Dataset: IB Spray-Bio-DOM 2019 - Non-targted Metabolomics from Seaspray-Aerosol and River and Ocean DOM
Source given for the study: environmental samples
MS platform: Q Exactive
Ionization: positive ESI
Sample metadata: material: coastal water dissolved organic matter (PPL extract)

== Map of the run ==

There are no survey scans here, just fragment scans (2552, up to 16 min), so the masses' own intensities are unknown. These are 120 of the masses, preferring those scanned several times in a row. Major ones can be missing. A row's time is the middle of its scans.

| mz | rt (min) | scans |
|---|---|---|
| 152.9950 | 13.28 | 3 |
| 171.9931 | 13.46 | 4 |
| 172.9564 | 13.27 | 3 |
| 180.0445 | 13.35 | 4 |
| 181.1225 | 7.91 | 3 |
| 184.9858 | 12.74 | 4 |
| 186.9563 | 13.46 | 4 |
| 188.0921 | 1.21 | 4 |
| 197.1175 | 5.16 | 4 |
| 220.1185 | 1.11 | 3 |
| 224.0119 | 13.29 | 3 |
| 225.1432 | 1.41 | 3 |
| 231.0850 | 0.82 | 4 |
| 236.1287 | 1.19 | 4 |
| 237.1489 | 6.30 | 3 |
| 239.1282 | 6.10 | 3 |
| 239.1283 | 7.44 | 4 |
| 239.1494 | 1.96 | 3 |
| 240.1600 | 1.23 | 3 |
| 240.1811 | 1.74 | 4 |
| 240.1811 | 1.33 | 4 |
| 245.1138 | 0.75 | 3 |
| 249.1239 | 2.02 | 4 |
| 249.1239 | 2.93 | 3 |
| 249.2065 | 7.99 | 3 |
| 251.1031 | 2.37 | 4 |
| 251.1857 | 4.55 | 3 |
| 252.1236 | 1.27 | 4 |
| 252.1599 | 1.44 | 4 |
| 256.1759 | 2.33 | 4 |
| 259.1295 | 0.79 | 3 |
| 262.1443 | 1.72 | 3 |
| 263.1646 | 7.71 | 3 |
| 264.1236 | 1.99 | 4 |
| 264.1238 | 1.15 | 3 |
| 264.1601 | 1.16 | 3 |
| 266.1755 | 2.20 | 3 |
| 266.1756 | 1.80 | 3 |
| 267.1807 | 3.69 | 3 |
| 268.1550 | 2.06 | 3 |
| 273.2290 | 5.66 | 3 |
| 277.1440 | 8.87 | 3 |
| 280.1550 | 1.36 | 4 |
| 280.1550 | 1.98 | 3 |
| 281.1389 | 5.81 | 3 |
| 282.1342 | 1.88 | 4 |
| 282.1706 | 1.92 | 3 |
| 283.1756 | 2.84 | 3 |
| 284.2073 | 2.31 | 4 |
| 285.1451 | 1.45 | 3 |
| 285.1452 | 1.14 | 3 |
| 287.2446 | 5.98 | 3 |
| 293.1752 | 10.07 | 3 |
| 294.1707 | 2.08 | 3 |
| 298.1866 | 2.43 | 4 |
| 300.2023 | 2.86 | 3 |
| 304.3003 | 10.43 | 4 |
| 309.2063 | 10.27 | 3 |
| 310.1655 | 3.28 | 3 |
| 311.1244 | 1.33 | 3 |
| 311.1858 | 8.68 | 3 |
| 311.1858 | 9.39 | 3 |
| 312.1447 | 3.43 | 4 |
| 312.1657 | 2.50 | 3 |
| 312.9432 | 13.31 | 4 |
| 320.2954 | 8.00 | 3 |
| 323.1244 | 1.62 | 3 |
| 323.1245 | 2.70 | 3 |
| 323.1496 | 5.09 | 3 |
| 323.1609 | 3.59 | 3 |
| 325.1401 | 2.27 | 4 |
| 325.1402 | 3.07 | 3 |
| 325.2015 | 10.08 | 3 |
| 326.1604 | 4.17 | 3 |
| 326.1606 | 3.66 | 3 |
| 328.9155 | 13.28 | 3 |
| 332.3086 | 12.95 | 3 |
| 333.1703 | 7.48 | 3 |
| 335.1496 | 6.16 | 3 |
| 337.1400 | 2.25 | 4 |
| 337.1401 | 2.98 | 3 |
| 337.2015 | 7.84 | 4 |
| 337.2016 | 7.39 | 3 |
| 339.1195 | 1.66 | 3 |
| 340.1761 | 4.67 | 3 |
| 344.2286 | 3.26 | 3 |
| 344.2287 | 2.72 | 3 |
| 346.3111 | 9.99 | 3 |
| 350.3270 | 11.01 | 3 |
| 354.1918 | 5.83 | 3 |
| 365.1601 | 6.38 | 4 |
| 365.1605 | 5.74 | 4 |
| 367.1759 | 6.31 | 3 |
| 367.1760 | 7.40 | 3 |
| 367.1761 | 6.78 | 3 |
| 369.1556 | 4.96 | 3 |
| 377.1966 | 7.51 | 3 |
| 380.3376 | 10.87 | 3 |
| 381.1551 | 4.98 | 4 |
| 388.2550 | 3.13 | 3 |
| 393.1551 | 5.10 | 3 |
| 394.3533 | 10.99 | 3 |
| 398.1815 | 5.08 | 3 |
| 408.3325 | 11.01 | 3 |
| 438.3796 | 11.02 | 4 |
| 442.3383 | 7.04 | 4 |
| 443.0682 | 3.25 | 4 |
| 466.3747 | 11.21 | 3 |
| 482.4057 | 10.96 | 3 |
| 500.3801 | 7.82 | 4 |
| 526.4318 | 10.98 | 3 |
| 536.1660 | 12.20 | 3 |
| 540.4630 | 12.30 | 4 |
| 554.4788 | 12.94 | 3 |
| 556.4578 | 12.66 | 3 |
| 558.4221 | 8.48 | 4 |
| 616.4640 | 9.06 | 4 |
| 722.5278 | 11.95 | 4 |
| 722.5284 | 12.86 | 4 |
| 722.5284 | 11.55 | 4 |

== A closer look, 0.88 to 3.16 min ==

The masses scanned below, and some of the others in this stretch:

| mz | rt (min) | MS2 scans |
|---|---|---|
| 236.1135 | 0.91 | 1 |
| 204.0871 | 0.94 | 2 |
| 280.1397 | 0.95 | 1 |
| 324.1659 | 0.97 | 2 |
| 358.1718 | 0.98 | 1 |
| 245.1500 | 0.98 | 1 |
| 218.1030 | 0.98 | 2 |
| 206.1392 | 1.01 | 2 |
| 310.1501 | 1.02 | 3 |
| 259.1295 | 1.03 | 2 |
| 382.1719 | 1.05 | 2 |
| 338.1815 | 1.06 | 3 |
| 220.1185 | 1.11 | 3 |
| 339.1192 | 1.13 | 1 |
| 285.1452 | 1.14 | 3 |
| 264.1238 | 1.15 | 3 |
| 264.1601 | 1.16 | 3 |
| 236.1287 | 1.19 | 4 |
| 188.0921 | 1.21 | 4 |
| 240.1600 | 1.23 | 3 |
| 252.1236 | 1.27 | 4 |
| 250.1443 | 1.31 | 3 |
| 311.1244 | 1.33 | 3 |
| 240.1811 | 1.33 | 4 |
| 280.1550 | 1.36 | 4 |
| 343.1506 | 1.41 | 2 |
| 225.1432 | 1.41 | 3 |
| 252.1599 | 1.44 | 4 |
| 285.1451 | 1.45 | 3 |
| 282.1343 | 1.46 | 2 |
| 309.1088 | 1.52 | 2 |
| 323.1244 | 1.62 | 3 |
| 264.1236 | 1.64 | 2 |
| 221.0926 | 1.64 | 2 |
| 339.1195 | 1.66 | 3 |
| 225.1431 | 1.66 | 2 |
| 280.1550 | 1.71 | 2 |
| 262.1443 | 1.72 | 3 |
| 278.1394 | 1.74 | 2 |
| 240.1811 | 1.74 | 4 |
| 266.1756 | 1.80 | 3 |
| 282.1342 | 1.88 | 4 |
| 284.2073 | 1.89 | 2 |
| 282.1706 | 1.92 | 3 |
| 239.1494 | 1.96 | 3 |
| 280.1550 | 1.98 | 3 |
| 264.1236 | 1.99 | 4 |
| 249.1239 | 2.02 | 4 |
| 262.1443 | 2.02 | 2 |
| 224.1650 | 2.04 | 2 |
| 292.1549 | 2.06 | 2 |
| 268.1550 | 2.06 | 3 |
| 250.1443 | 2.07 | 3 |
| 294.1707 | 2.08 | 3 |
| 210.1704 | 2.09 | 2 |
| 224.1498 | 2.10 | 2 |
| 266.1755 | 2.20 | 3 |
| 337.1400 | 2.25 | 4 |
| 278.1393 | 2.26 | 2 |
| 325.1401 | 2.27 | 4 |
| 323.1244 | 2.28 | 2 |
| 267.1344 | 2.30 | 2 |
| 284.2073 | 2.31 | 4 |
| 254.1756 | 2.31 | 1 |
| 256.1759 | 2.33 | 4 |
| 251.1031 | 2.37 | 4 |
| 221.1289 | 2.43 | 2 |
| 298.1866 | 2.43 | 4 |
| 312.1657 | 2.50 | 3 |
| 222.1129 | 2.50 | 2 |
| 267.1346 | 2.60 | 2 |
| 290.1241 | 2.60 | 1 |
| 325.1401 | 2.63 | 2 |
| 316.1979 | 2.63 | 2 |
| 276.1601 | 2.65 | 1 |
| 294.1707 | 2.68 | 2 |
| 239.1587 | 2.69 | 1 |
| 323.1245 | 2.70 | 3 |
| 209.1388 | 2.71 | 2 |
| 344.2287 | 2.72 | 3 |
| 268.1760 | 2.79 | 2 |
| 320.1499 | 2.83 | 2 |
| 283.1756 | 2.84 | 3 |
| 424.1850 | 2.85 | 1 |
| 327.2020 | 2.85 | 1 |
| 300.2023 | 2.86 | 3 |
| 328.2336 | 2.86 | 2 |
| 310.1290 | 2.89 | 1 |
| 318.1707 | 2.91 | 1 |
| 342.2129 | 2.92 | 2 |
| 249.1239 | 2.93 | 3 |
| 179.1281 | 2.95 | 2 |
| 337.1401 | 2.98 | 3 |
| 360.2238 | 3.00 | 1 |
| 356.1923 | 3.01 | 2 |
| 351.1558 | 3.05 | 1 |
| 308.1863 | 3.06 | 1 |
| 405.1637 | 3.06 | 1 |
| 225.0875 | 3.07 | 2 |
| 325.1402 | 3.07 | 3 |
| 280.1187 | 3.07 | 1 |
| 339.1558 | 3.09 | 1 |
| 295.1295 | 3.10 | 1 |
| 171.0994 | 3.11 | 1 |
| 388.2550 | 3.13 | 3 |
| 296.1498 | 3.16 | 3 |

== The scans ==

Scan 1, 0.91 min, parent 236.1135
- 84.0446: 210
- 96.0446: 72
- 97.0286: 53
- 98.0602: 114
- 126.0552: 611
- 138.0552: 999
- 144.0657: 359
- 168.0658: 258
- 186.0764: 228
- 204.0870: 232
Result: Likely Methyl 2-acetamido-2-deoxy-glucopyranoside, COC1OC(CO)C(O)C(O)C1NC(C)=O or a close isomer (C9H17NO6, [M+H]+). Estimated probability 0.78.
Peak assignments:
- 204.0870 = C8H14NO5+ loss of CH4O
- 186.0764 = C8H12NO4+
- 168.0658 = C8H10NO3+
- 144.0657 = C6H10NO3+ loss of C3H8O3
- 138.0552 = C7H8NO2+
- 126.0552 = C6H8NO2+
- 98.0602 = C5H8NO+ loss of C4H10O5
- 97.0286 = C5H5O2+
- 96.0446 = C5H6NO+
- 84.0446 = C4H6NO+ loss of C5H12O5

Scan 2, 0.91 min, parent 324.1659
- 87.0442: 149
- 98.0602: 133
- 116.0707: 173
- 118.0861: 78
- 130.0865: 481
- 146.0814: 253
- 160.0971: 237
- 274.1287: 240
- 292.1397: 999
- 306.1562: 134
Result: Composition C13H26NO8+; not identified further. Estimated probability 1.00.
Peak assignments:
- 306.1562 = C13H24NO7+ loss of H2O
- 292.1397 = C12H22NO7+ loss of CH4O
- 274.1287 = C12H20NO6+
- 160.0971 = C7H14NO3+ loss of C6H12O5
- 146.0814 = C6H12NO3+ loss of C7H14O5
- 130.0865 = C6H12NO2+ loss of C7H14O6
- 118.0861 = C5H12NO2+
- 116.0707 = C5H10NO2+
- 98.0602 = C5H8NO+
- 87.0442 = C4H7O2+

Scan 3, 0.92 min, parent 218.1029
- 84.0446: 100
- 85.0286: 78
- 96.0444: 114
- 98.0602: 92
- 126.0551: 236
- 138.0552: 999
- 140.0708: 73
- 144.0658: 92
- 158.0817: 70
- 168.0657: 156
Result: Comes out with scan 1, and the two masses fit one molecule, C9H17NO6, as [M+H]+ there and [M+H-H2O]+ here. So this ion is probably C9H16NO5+.
Peak assignments:
- 168.0657 = C8H10NO3+
- 158.0817 = C7H12NO3+ loss of C2H4O2
- 144.0658 = C6H10NO3+ loss of C3H6O2
- 140.0708 = C7H10NO2+ loss of C2H6O3
- 138.0552 = C7H8NO2+
- 126.0551 = C6H8NO2+ loss of C3H8O3
- 98.0602 = C5H8NO+ loss of C4H8O4
- 96.0444 = C5H6NO+ loss of C4H10O4
- 85.0286 = C4H5O2+ loss of C5H11NO3
- 84.0446 = C4H6NO+ loss of C5H10O4

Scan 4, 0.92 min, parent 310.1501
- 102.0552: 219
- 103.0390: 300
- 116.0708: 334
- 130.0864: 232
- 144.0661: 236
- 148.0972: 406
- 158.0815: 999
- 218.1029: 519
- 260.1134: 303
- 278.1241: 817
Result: Composition C12H24NO8+; not identified further. Estimated probability 0.97.
Peak assignments:
- 278.1241 = C11H20NO7+ loss of CH4O
- 260.1134 = C11H18NO6+
- 218.1029 = C9H16NO5+ loss of C3H8O3
- 158.0815 = C7H12NO3+ loss of C5H12O5
- 148.0972 = C6H14NO3+ loss of C6H10O5
- 144.0661 = C6H10NO3+ loss of C6H14O5
- 130.0864 = C6H12NO2+ loss of C6H12O6
- 116.0708 = C5H10NO2+ loss of C7H14O6
- 103.0390 = C4H7O3+
- 102.0552 = C4H8NO2+

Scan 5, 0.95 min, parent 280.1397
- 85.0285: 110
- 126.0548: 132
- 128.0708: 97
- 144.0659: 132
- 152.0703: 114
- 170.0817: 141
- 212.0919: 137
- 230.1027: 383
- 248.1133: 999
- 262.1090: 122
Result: Composition C11H22NO7+; not identified further. Estimated probability 1.00. Likely class: Organooxygen compounds.
Peak assignments:
- 248.1133 = C10H18NO6+ loss of CH4O
- 230.1027 = C10H16NO5+
- 212.0919 = C10H14NO4+
- 170.0817 = C8H12NO3+
- 152.0703 = C8H10NO2+
- 144.0659 = C6H10NO3+ loss of C5H12O4
- 128.0708 = C6H10NO2+ loss of C5H12O5
- 126.0548 = C6H8NO2+
- 85.0285 = C4H5O2+ loss of C7H17NO5

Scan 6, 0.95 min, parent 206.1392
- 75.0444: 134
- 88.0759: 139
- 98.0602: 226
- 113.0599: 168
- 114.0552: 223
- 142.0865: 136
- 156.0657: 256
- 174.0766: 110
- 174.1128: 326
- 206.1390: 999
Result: Composition C9H20NO4+; not identified further. Estimated probability 0.91.
Peak assignments:
- 206.1390 = precursor
- 174.1128 = C8H16NO3+ loss of CH4O
- 142.0865 = C7H12NO2+
- 113.0599 = C6H9O2+
- 98.0602 = C5H8NO+
- 88.0759 = C4H10NO+ loss of C5H10O3
- 75.0444 = C3H7O2+ loss of C6H13NO2

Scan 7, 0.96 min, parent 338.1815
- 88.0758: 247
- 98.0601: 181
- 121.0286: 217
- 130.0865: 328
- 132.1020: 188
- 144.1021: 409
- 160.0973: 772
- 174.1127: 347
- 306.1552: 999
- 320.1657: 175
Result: Ion C14H28NO8+, likely [M+H]+ of C14H27NO8; structure open. Estimated probability 0.97. Likely class: Organooxygen compounds.
Peak assignments:
- 306.1552 = C13H24NO7+ loss of CH4O
- 174.1127 = C8H16NO3+ loss of C6H12O5
- 160.0973 = C7H14NO3+ loss of C7H14O5
- 144.1021 = C7H14NO2+ loss of C7H14O6
- 132.1020 = C6H14NO2+
- 130.0865 = C6H12NO2+
- 121.0286 = C7H5O2+
- 98.0601 = C5H8NO+
- 88.0758 = C4H10NO+

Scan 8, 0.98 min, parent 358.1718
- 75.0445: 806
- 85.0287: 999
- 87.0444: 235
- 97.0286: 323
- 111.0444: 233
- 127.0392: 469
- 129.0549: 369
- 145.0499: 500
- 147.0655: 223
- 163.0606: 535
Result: Ion C13H28NO10+, likely [M+NH4]+ of C13H24O10; structure open. Estimated probability 0.98.
Peak assignments:
- 163.0606 = C6H11O5+ loss of C7H17NO5
- 147.0655 = C6H11O4+
- 145.0499 = C6H9O4+
- 129.0549 = C6H9O3+
- 127.0392 = C6H7O3+
- 111.0444 = C6H7O2+
- 97.0286 = C5H5O2+
- 87.0444 = C4H7O2+
- 85.0287 = C4H5O2+
- 75.0445 = C3H7O2+

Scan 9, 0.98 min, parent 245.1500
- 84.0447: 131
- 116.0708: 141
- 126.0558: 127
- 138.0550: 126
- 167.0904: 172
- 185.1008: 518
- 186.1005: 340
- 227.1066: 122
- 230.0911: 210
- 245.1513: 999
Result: Ion formula probably C11H21N2O4+. Another ion of the same compound would help confirm this. Estimated probability 0.76.
Peak assignments:
- 245.1513 = precursor
- 126.0558 = C6H8NO2+ loss of C5H13NO2
- 116.0708 = C5H10NO2+ loss of C6H11NO2
- 84.0447 = C4H6NO+ loss of C7H15NO3

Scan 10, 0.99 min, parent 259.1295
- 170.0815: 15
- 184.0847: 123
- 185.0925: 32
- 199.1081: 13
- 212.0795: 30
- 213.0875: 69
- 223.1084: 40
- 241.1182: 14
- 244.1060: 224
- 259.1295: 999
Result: Ion C11H19N2O5+, likely [M+H]+ of C11H18N2O5; structure open. Estimated probability 1.00.
Peak assignments:
- 259.1295 = precursor
- 244.1060 = C10H16N2O5+•
- 241.1182 = C11H17N2O4+ loss of H2O
- 223.1084 = C11H15N2O3+ loss of 2 H2O
- 213.0875 = C9H13N2O4+ loss of C2H6O
- 212.0795 = C9H12N2O4+•
- 199.1081 = C9H15N2O3+ loss of C2H4O2
- 185.0925 = C8H13N2O3+ loss of C3H6O2
- 184.0847 = C8H12N2O3+•
- 170.0815 = C8H12NO3+ loss of C3H7NO2
Structure candidates for C11H18N2O5 [M+H]+, most likely first:
- aplysiapalythine C, CN=C1CC(O)(CO)CC(NCC(=O)O)=C1OC, p=0.29
- COC1=C(NC=C(O)CO)CC(O)(CO)CC1=N (in silico), p=0.06
- not listed, p=0.65

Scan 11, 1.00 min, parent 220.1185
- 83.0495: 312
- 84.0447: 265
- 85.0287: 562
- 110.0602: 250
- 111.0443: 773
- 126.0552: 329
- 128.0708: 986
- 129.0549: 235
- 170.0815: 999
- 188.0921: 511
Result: Ion C9H18NO5+, likely [M+H]+ of C9H17NO5; structure open. Estimated probability 0.99.
Peak assignments:
- 188.0921 = C8H14NO4+ loss of CH4O
- 170.0815 = C8H12NO3+
- 129.0549 = C6H9O3+ loss of C3H9NO2
- 128.0708 = C6H10NO2+ loss of C3H8O3
- 126.0552 = C6H8NO2+
- 111.0443 = C6H7O2+
- 110.0602 = C6H8NO+
- 85.0287 = C4H5O2+ loss of C5H13NO3
- 84.0447 = C4H6NO+ loss of C5H12O4
- 83.0495 = C5H7O+ loss of C4H11NO4

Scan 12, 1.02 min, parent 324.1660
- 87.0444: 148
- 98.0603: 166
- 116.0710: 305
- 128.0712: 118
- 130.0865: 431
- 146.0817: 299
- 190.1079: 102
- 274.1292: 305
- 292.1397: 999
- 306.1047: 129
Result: Ion C13H26NO8+, likely [M+H]+ of C13H25NO8; structure open. Estimated probability 0.97.
Peak assignments:
- 292.1397 = C12H22NO7+ loss of CH4O
- 274.1292 = C12H20NO6+
- 190.1079 = C8H16NO4+ loss of C5H10O4
- 146.0817 = C6H12NO3+ loss of C7H14O5
- 130.0865 = C6H12NO2+ loss of C7H14O6
- 128.0712 = C6H10NO2+ loss of C7H16O6
- 116.0710 = C5H10NO2+
- 98.0603 = C5H8NO+
- 87.0444 = C4H7O2+

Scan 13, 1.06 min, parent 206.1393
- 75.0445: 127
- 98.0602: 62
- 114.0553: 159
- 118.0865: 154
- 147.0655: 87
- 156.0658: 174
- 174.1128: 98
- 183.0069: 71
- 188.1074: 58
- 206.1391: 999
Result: Composition C9H20NO4+; not identified further. Estimated probability 0.91.
Peak assignments:
- 206.1391 = precursor
- 174.1128 = C8H16NO3+ loss of CH4O
- 147.0655 = C6H11O4+ loss of C3H9N
- 118.0865 = C5H12NO2+ loss of C4H8O2
- 98.0602 = C5H8NO+
- 75.0445 = C3H7O2+ loss of C6H13NO2

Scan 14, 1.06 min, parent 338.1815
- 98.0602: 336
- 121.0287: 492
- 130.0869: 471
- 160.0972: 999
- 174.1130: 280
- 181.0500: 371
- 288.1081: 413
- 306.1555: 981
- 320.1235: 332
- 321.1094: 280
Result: Ion C14H28NO8+, likely [M+H]+ of C14H27NO8; structure open. Estimated probability 0.95.
Peak assignments:
- 306.1555 = C13H24NO7+ loss of CH4O
- 181.0500 = C9H9O4+
- 174.1130 = C8H16NO3+ loss of C6H12O5
- 160.0972 = C7H14NO3+ loss of C7H14O5
- 130.0869 = C6H12NO2+
- 121.0287 = C7H5O2+
- 98.0602 = C5H8NO+

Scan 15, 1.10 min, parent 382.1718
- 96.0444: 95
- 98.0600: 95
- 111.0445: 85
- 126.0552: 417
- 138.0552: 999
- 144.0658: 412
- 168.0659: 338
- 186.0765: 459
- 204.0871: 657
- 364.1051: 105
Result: Ion C15H28NO10+, likely [M+H]+ of C15H27NO10; structure open. Estimated probability 0.97.
Peak assignments:
- 204.0871 = C8H14NO5+ loss of C7H14O5
- 186.0765 = C8H12NO4+ loss of C7H16O6
- 168.0659 = C8H10NO3+
- 144.0658 = C6H10NO3+
- 138.0552 = C7H8NO2+
- 126.0552 = C6H8NO2+
- 111.0445 = C6H7O2+
- 98.0600 = C5H8NO+
- 96.0444 = C5H6NO+

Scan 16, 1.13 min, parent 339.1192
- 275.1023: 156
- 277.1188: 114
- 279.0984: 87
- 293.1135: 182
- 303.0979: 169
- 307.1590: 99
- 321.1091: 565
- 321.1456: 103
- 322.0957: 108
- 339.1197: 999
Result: Ion C15H19N2O7+, likely [M+H]+ of C15H18N2O7; structure open. Estimated probability 0.84.
Peak assignments:
- 339.1197 = precursor
- 321.1091 = C15H17N2O6+ loss of H2O
- 303.0979 = C15H15N2O5+ loss of 2 H2O
- 293.1135 = C14H17N2O5+ loss of CH2O2
- 279.0984 = C13H15N2O5+ loss of C2H4O2
- 277.1188 = C14H17N2O4+ loss of CH2O3
- 275.1023 = C14H15N2O4+ loss of CH2O2 + H2O

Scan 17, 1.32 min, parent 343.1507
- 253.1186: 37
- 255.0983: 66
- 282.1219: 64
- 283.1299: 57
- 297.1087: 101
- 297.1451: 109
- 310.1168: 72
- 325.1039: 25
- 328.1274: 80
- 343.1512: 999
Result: Ion C15H23N2O7+, likely [M+H]+ of C15H22N2O7; structure open. Estimated probability 0.98.
Peak assignments:
- 343.1512 = precursor
- 328.1274 = C14H20N2O7+•
- 310.1168 = C14H18N2O6+•
- 297.1451 = C14H21N2O5+ loss of CH2O2
- 297.1087 = C13H17N2O6+ loss of C2H6O
- 283.1299 = C13H19N2O5+ loss of C2H4O2
- 282.1219 = C13H18N2O5+•
- 255.0983 = C11H15N2O5+ loss of C4H8O2
- 253.1186 = C12H17N2O4+ loss of C3H6O3

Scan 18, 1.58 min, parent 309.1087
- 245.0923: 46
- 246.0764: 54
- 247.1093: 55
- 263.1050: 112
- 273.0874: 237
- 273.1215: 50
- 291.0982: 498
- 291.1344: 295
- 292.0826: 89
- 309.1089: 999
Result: Composition C14H17N2O6+; not identified further. Estimated probability 1.00.
Peak assignments:
- 309.1089 = precursor
- 292.0826 = C14H14NO6+ loss of NH3
- 291.0982 = C14H15N2O5+ loss of H2O
- 273.0874 = C14H13N2O4+ loss of 2 H2O
- 246.0764 = C13H12NO4+ loss of CH5NO2
- 245.0923 = C13H13N2O3+ loss of CH2O2 + H2O

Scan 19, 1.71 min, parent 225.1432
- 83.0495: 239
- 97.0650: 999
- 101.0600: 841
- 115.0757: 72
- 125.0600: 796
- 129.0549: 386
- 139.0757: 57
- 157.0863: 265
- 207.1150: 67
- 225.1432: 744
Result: No formula scored well. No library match.

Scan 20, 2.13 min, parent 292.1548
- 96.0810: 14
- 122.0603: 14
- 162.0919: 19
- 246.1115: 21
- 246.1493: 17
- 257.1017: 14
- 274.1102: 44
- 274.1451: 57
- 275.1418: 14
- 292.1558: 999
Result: Composition C16H22NO4+; not identified further. Estimated probability 0.98.
Peak assignments:
- 292.1558 = precursor
- 274.1451 = C16H20NO3+ loss of H2O
- 246.1493 = C15H20NO2+ loss of CH2O2
- 162.0919 = C10H12NO+ loss of C6H10O3
- 122.0603 = C7H8NO+ loss of C9H14O3
- 96.0810 = C6H10N+ loss of C10H12O4

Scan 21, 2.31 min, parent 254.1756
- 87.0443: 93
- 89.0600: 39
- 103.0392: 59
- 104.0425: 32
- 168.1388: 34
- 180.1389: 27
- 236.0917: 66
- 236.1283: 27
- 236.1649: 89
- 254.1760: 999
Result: Composition C14H24NO3+; not identified further. Estimated probability 0.97.
Peak assignments:
- 254.1760 = precursor
- 236.1649 = C14H22NO2+ loss of H2O
- 180.1389 = C11H18NO+ loss of C3H6O2
- 168.1388 = C10H18NO+ loss of C4H6O2
- 103.0392 = C4H7O3+ loss of C10H17N
- 87.0443 = C4H7O2+ loss of C10H17NO

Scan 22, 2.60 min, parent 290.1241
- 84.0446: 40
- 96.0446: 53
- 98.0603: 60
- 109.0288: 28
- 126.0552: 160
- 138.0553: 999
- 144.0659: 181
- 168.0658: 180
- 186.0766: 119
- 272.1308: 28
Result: Composition C12H20NO7+; not identified further. Estimated probability 1.00.
Peak assignments:
- 186.0766 = C8H12NO4+ loss of C4H8O3
- 168.0658 = C8H10NO3+ loss of C4H10O4
- 144.0659 = C6H10NO3+ loss of C6H10O4
- 138.0553 = C7H8NO2+ loss of C5H12O5
- 126.0552 = C6H8NO2+ loss of C6H12O5
- 98.0603 = C5H8NO+ loss of C7H12O6
- 96.0446 = C5H6NO+ loss of C7H14O6
- 84.0446 = C4H6NO+

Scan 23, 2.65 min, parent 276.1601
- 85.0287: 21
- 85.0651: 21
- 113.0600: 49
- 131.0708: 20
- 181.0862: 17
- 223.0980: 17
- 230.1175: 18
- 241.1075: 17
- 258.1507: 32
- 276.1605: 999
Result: Composition C16H22NO3+; not identified further. Estimated probability 1.00.
Peak assignments:
- 276.1605 = precursor
- 230.1175 = C14H16NO2+ loss of C2H6O
- 181.0862 = C10H13O3+ loss of C6H9N
- 131.0708 = C6H11O3+ loss of C10H11N
- 113.0600 = C6H9O2+ loss of C10H13NO
- 85.0651 = C5H9O+ loss of C11H13NO2
- 85.0287 = C4H5O2+ loss of C12H17NO

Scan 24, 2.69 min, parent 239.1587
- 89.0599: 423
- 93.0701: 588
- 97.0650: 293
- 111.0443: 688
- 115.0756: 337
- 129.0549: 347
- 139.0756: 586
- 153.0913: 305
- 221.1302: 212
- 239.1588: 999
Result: Low-mass fragments fit 93.0701 C7H9+, 89.0599 C4H9O2+. Often a marker: 89.0599 (polyethylene glycol unit); isomers are possible. No formula scored well. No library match.

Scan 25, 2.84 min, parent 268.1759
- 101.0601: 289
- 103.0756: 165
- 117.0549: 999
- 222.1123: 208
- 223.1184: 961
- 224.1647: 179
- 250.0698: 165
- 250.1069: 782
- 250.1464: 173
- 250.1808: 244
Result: Composition C11H26NO6+; not identified further. A better scan would help confirm this.

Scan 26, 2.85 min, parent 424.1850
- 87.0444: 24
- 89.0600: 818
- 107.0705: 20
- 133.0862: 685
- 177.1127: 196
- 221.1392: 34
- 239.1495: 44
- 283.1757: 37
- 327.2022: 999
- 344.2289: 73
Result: [M+NH4]+ of C14H30O11S; best candidate, uncertain: O=S(=O)(O)OCCOCCOCCOCCOCCOCCOCCO. Estimated probability 0.69.
Peak assignments:
- 327.2022 = C14H31O8+ loss of H3NO3S
- 239.1495 = C10H23O6+ loss of C4H11NO5S
- 177.1127 = C8H17O4+
- 133.0862 = C6H13O3+
- 89.0600 = C4H9O2+
Structure candidates for C14H30O11S [M+NH4]+, most likely first:
- O=S(=O)(O)OCCOCCOCCOCCOCCOCCOCCO, p=0.69
- not listed, p=0.31

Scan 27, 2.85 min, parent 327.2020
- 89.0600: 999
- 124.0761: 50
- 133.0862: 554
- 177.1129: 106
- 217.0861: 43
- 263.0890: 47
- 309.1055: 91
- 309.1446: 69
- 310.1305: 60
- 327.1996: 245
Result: Tentatively heptaethylene glycol, OCCOCCOCCOCCOCCOCCOCCO or a related isomer (C14H30O8, [M+H]+). Estimated probability 0.69.
Peak assignments:
- 327.1996 = precursor
- 177.1129 = C8H17O4+ loss of C6H14O4
- 133.0862 = C6H13O3+ loss of C8H18O5
- 89.0600 = C4H9O2+
Structure candidates for C14H30O8 [M+H]+, most likely first:
- heptaethylene glycol, OCCOCCOCCOCCOCCOCCOCCO, p=0.14
- not listed, p=0.86

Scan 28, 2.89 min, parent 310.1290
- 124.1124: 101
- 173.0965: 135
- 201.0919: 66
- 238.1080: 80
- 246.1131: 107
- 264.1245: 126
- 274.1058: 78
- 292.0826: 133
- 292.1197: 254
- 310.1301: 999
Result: Composition C15H20NO6+; not identified further. Estimated probability 0.90.
Peak assignments:
- 310.1301 = precursor
- 264.1245 = C14H18NO4+ loss of CH2O2
- 246.1131 = C14H16NO3+ loss of CH2O2 + H2O
- 238.1080 = C12H16NO4+ loss of C3H4O2
- 201.0919 = C13H13O2+ loss of C2H7NO4
- 173.0965 = C12H13O+ loss of C3H7NO5
- 124.1124 = C8H14N+ loss of C7H6O6

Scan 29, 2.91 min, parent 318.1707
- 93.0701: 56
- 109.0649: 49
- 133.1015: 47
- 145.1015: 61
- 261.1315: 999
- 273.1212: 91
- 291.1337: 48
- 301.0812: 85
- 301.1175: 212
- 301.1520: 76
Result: Ion formula probably C18H24NO4+. The call may need more than this one scan. Some main peaks are unassigned, so the spectrum may be mixed.

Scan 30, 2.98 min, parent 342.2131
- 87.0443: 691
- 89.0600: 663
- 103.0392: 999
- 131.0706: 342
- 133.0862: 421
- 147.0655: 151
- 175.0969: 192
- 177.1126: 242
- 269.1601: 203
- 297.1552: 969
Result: Tentatively CCOC(=O)COCCOCCOCCOCCOCCO or a related isomer (C14H28O8, [M+NH4]+). Estimated probability 0.51.
Peak assignments:
- 297.1552 = C12H25O8+ loss of C2H7N
- 269.1601 = C11H25O7+ loss of C3H7NO
- 177.1126 = C8H17O4+ loss of C6H15NO4
- 175.0969 = C8H15O4+
- 147.0655 = C6H11O4+
- 133.0862 = C6H13O3+
- 131.0706 = C6H11O3+
- 103.0392 = C4H7O3+
- 89.0600 = C4H9O2+
- 87.0443 = C4H7O2+
Structure candidates for C14H28O8 [M+NH4]+, most likely first:
- CCOC(=O)COCCOCCOCCOCCOCCO, p=0.42
- not listed, p=0.58

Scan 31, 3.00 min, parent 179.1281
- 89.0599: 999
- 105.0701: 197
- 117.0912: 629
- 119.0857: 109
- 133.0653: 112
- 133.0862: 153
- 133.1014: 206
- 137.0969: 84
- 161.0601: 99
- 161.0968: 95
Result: Tentatively 2-[2-(2-Ethoxyethoxy)ethoxy]ethanol, CCOCCOCCOCCO or a related isomer (C8H18O4, [M+H]+). Estimated probability 0.55. Likely class: Organooxygen compounds.
Peak assignments:
- 133.0862 = C6H13O3+ loss of C2H6O
- 117.0912 = C6H13O2+ loss of C2H6O2
- 89.0599 = C4H9O2+ loss of C4H10O2
Structure candidates for C8H18O4 [M+H]+, most likely first:
- 2-[2-(2-Ethoxyethoxy)ethoxy]ethanol, CCOCCOCCOCCO, p=0.27
- not listed, p=0.73

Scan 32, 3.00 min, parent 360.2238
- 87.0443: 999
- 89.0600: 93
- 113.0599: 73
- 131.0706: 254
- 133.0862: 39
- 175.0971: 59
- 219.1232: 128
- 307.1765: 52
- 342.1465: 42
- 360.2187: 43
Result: Ion formula probably C14H34NO9+. Another ion of the same compound would help confirm this. Estimated probability 0.79.
Peak assignments:
- 307.1765 = C14H27O7+ loss of 2 H2O + NH3
- 175.0971 = C8H15O4+
- 131.0706 = C6H11O3+
- 113.0599 = C6H9O2+
- 89.0600 = C4H9O2+
- 87.0443 = C4H7O2+

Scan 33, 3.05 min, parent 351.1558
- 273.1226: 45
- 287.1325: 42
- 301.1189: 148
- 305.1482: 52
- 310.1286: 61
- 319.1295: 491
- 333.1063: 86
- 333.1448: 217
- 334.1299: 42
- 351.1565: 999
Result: Ion formula probably C17H23N2O6+. Estimated probability 0.85.
Peak assignments:
- 351.1565 = precursor
- 334.1299 = C17H20NO6+ loss of NH3
- 333.1448 = C17H21N2O5+ loss of H2O
- 319.1295 = C16H19N2O5+ loss of CH4O
- 310.1286 = C15H20NO6+ loss of C2H3N
- 301.1189 = C16H17N2O4+

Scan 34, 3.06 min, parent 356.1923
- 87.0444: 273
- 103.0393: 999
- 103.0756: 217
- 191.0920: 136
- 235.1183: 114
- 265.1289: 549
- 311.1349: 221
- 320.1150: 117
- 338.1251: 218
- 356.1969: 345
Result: Ion C14H30NO9+, likely [M+NH4]+ of C14H26O9; structure open. Estimated probability 0.80. Likely class: Carboxylic acids and derivatives.
Peak assignments:
- 311.1349 = C12H23O9+ loss of C2H7N
- 265.1289 = C11H21O7+ loss of C3H9NO2
- 235.1183 = C10H19O6+ loss of C4H11NO3
- 191.0920 = C8H15O5+ loss of C6H15NO4
- 103.0756 = C5H11O2+
- 103.0393 = C4H7O3+
- 87.0444 = C4H7O2+
Structure candidates for C14H26O9 [M+NH4]+, most likely first:
- CCOC(=O)COCCOCCOCCOCCOCC(=O)O, p=0.21
- not listed, p=0.79

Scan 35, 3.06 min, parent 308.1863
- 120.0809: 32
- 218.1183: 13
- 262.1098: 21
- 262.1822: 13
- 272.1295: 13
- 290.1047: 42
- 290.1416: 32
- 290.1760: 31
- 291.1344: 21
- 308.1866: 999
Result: Ion formula probably C17H26NO4+. A better scan would help confirm this. Estimated probability 0.79.
Peak assignments:
- 308.1866 = precursor
- 290.1760 = C17H24NO3+ loss of H2O
- 218.1183 = C13H16NO2+ loss of C4H10O2
- 120.0809 = C8H10N+ loss of C9H16O4

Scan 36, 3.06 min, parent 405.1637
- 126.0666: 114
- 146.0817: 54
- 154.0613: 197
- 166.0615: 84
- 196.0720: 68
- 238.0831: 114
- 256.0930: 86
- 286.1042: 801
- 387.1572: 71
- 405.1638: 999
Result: Low-mass fragments fit 154.0613 C6H8N3O2+, 146.0817 C6H12NO3+, 126.0666 C5H8N3O+. No formula scored well. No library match.

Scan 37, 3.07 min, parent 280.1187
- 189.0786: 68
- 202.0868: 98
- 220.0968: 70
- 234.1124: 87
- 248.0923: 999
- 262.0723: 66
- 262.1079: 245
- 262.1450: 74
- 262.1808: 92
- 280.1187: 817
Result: Composition C14H18NO5+; not identified further. A better scan would help confirm this. Estimated probability 0.97.
Peak assignments:
- 280.1187 = precursor
- 262.1079 = C14H16NO4+ loss of H2O
- 248.0923 = C13H14NO4+ loss of CH4O
- 234.1124 = C13H16NO3+ loss of CH2O2
- 220.0968 = C12H14NO3+ loss of C2H4O2
- 202.0868 = C12H12NO2+ loss of C2H6O3

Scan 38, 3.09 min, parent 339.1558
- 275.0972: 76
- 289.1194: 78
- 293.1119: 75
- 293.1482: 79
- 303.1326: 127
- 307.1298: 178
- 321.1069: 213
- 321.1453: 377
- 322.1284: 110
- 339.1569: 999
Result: Composition C16H23N2O6+; not identified further. Estimated probability 0.94.
Peak assignments:
- 339.1569 = precursor
- 322.1284 = C16H20NO6+ loss of NH3
- 321.1453 = C16H21N2O5+ loss of H2O
- 307.1298 = C15H19N2O5+ loss of CH4O
- 289.1194 = C15H17N2O4+
Structure candidates for C16H22N2O6 [M+H]+, most likely first:
- Pyriferine b, C=C1CCC(OC)C(=O)C1=C(O)C1(C)NC(=O)CCC(N)C(=O)O1, p=0.13
- not listed, p=0.87

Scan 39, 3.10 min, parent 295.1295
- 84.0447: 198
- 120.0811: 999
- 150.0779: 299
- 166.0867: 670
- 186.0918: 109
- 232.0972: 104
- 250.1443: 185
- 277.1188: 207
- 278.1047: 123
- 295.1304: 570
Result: Formula C14H18N2O5, ion [M+H]+. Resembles Glutamylphenylalanine (O=C(CCC(N)C(=O)O)NC(Cc1ccccc1)C(=O)O) but not peak for peak; possibly an isomer.
Peak assignments:
- 295.1304 = precursor
- 232.0972 = C13H14NO3+ loss of CH5NO2
- 186.0918 = C12H12NO+ loss of C2H7NO4
- 166.0867 = C9H12NO2+ loss of C5H7NO3
- 120.0811 = C8H10N+ loss of C6H9NO5
- 84.0447 = C4H6NO+

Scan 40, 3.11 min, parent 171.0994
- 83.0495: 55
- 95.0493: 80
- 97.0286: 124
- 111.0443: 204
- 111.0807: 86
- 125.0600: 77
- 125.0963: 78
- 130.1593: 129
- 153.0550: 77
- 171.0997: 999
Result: Composition C7H16NaO3+; not identified further. Another ion of the same compound would help confirm this.

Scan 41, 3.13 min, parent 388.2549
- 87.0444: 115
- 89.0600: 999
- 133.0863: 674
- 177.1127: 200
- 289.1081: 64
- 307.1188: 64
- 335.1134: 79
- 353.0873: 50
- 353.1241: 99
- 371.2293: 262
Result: [M+NH4]+ of C16H34O9; best candidate, uncertain: Octaethylene glycol, OCCOCCOCCOCCOCCOCCOCCOCCO. Estimated probability 0.60.
Peak assignments:
- 371.2293 = C16H35O9+ loss of NH3
- 177.1127 = C8H17O4+
- 133.0863 = C6H13O3+
- 89.0600 = C4H9O2+
- 87.0444 = C4H7O2+
Structure candidates for C16H34O9 [M+NH4]+, most likely first:
- Octaethylene glycol, OCCOCCOCCOCCOCCOCCOCCOCCO, p=0.60
- not listed, p=0.40

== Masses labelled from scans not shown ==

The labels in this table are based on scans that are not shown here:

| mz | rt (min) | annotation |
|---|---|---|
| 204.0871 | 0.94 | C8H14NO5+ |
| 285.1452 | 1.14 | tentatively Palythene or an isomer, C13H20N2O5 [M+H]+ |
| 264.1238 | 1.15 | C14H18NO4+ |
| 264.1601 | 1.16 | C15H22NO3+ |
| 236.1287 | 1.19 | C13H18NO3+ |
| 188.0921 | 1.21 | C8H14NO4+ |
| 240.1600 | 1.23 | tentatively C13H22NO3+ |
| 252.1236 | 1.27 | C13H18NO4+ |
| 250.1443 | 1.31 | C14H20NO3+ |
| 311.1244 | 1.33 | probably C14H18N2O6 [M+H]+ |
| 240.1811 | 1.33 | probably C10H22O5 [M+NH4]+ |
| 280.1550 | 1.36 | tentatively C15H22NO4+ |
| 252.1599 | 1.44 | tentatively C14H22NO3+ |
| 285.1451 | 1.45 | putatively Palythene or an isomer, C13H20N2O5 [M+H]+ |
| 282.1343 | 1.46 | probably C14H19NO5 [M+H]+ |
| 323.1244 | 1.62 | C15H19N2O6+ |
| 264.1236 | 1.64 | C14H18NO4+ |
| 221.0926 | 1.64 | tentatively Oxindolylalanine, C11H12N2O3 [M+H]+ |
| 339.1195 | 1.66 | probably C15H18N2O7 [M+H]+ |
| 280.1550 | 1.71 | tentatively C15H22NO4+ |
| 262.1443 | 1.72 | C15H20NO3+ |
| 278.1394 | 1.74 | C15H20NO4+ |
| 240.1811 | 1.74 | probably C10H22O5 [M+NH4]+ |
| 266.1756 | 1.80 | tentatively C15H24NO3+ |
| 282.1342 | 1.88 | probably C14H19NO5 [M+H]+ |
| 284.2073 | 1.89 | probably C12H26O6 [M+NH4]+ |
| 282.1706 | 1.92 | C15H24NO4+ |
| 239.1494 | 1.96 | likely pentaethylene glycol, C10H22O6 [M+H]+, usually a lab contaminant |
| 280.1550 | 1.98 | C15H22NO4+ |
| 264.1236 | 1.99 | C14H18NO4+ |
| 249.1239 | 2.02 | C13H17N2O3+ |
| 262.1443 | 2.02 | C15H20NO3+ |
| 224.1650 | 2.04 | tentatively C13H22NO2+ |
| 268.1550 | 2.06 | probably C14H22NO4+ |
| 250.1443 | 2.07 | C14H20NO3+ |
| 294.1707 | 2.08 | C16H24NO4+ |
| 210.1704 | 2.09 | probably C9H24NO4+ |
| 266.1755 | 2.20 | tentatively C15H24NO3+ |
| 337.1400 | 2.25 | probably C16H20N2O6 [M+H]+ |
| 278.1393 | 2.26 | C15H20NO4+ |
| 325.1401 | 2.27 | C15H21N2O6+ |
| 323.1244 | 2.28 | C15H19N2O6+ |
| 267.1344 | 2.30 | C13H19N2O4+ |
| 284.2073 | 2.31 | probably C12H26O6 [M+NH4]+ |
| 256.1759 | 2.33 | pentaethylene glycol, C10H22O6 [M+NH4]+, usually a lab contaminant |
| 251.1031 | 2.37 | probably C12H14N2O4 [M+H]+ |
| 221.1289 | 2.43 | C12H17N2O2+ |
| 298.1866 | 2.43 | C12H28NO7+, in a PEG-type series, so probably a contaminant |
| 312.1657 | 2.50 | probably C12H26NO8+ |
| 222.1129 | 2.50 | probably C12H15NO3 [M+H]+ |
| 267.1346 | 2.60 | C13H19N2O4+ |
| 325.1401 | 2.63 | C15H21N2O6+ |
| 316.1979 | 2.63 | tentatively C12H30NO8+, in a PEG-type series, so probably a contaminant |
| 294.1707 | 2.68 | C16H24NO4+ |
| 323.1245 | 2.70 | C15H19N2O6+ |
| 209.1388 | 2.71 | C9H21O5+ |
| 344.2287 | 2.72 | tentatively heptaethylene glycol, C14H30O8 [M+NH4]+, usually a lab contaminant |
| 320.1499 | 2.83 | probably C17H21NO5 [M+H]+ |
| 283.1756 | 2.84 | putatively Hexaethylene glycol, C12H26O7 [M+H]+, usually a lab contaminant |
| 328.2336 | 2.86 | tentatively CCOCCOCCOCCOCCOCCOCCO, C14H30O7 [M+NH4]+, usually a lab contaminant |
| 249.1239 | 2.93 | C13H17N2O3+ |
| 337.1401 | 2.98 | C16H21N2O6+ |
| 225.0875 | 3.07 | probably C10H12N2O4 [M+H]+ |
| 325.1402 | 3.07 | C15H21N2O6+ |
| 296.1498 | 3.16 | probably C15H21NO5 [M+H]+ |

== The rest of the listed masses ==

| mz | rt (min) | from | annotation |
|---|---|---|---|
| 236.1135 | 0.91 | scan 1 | likely Methyl 2-acetamido-2-deoxy-glucopyranoside or an isomer, C9H17NO6 [M+H]+ |
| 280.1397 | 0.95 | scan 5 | C11H22NO7+ |
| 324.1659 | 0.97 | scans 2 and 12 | probably C13H25NO8 [M+H]+ |
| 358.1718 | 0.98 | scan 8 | probably C13H24O10 [M+NH4]+ |
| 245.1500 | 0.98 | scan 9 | tentatively C11H21N2O4+ |
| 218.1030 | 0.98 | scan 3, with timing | probably [M+H-H2O]+ of the molecule that gives 236.1135 (likely Methyl 2-acetamido-2-deoxy-glucopyranoside or an isomer) |
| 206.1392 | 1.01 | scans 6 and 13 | C9H20NO4+ |
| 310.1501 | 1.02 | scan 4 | C12H24NO8+ |
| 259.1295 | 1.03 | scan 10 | probably C11H18N2O5 [M+H]+ |
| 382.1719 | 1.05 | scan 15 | probably C15H27NO10 [M+H]+ |
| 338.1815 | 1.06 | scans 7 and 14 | probably C14H27NO8 [M+H]+ |
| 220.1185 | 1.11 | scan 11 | probably C9H17NO5 [M+H]+ |
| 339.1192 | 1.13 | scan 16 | probably C15H18N2O7 [M+H]+ |
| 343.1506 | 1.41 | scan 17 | probably C15H22N2O7 [M+H]+ |
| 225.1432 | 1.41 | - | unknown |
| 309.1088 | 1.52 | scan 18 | C14H17N2O6+ |
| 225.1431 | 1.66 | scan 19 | unknown |
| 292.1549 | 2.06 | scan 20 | C16H22NO4+ |
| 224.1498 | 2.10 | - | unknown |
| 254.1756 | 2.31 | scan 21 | C14H24NO3+ |
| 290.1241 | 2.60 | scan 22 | C12H20NO7+ |
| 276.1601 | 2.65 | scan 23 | C16H22NO3+ |
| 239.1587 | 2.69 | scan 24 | unknown |
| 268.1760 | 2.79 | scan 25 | probably C11H26NO6+ |
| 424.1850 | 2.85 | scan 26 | tentatively O=S(=O)(O)OCCOCCOCCOCCOCCOCCOCCO, C14H30O11S [M+NH4]+, usually a lab contaminant |
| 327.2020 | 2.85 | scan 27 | tentatively heptaethylene glycol or an isomer, C14H30O8 [M+H]+, usually a lab contaminant |
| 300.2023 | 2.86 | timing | probably [M+NH4]+ of the molecule that gives 283.1756 (putatively Hexaethylene glycol), usually a lab contaminant |
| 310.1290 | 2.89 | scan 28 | C15H20NO6+ |
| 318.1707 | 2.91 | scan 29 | tentatively C18H24NO4+ (the spectrum may be mixed) |
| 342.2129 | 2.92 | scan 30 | tentatively CCOC(=O)COCCOCCOCCOCCOCCO or an isomer, C14H28O8 [M+NH4]+, usually a lab contaminant |
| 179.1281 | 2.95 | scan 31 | tentatively 2-[2-(2-Ethoxyethoxy)ethoxy]ethanol or an isomer, C8H18O4 [M+H]+, usually a lab contaminant |
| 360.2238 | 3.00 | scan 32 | tentatively C14H34NO9+, in a PEG-type series, so probably a contaminant |
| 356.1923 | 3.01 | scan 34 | probably C14H26O9 [M+NH4]+ |
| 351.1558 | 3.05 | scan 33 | tentatively C17H23N2O6+ |
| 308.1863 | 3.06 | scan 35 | tentatively C17H26NO4+ |
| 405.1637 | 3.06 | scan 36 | unknown |
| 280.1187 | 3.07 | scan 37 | probably C14H18NO5+ |
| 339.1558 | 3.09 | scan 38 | C16H23N2O6+ |
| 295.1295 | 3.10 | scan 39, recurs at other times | tentatively Glutamylphenylalanine or an isomer, C14H18N2O5 [M+H]+ (perhaps background, or a peak's tail) |
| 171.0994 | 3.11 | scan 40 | probably C7H16NaO3+ |
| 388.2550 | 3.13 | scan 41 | tentatively Octaethylene glycol, C16H34O9 [M+NH4]+, usually a lab contaminant |

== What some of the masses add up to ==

- At 0.91 min, 2 masses probably come from one molecule, likely Methyl 2-acetamido-2-deoxy-glucopyranoside or an isomer (C9H17NO6): 236.1135 [M+H]+ and 218.1030 [M+H-H2O]+.
- At 2.84 min, 2 masses probably come from one molecule, putatively Hexaethylene glycol (C12H26O7), usually a lab contaminant: 283.1756 [M+H]+ and 300.2023 [M+NH4]+.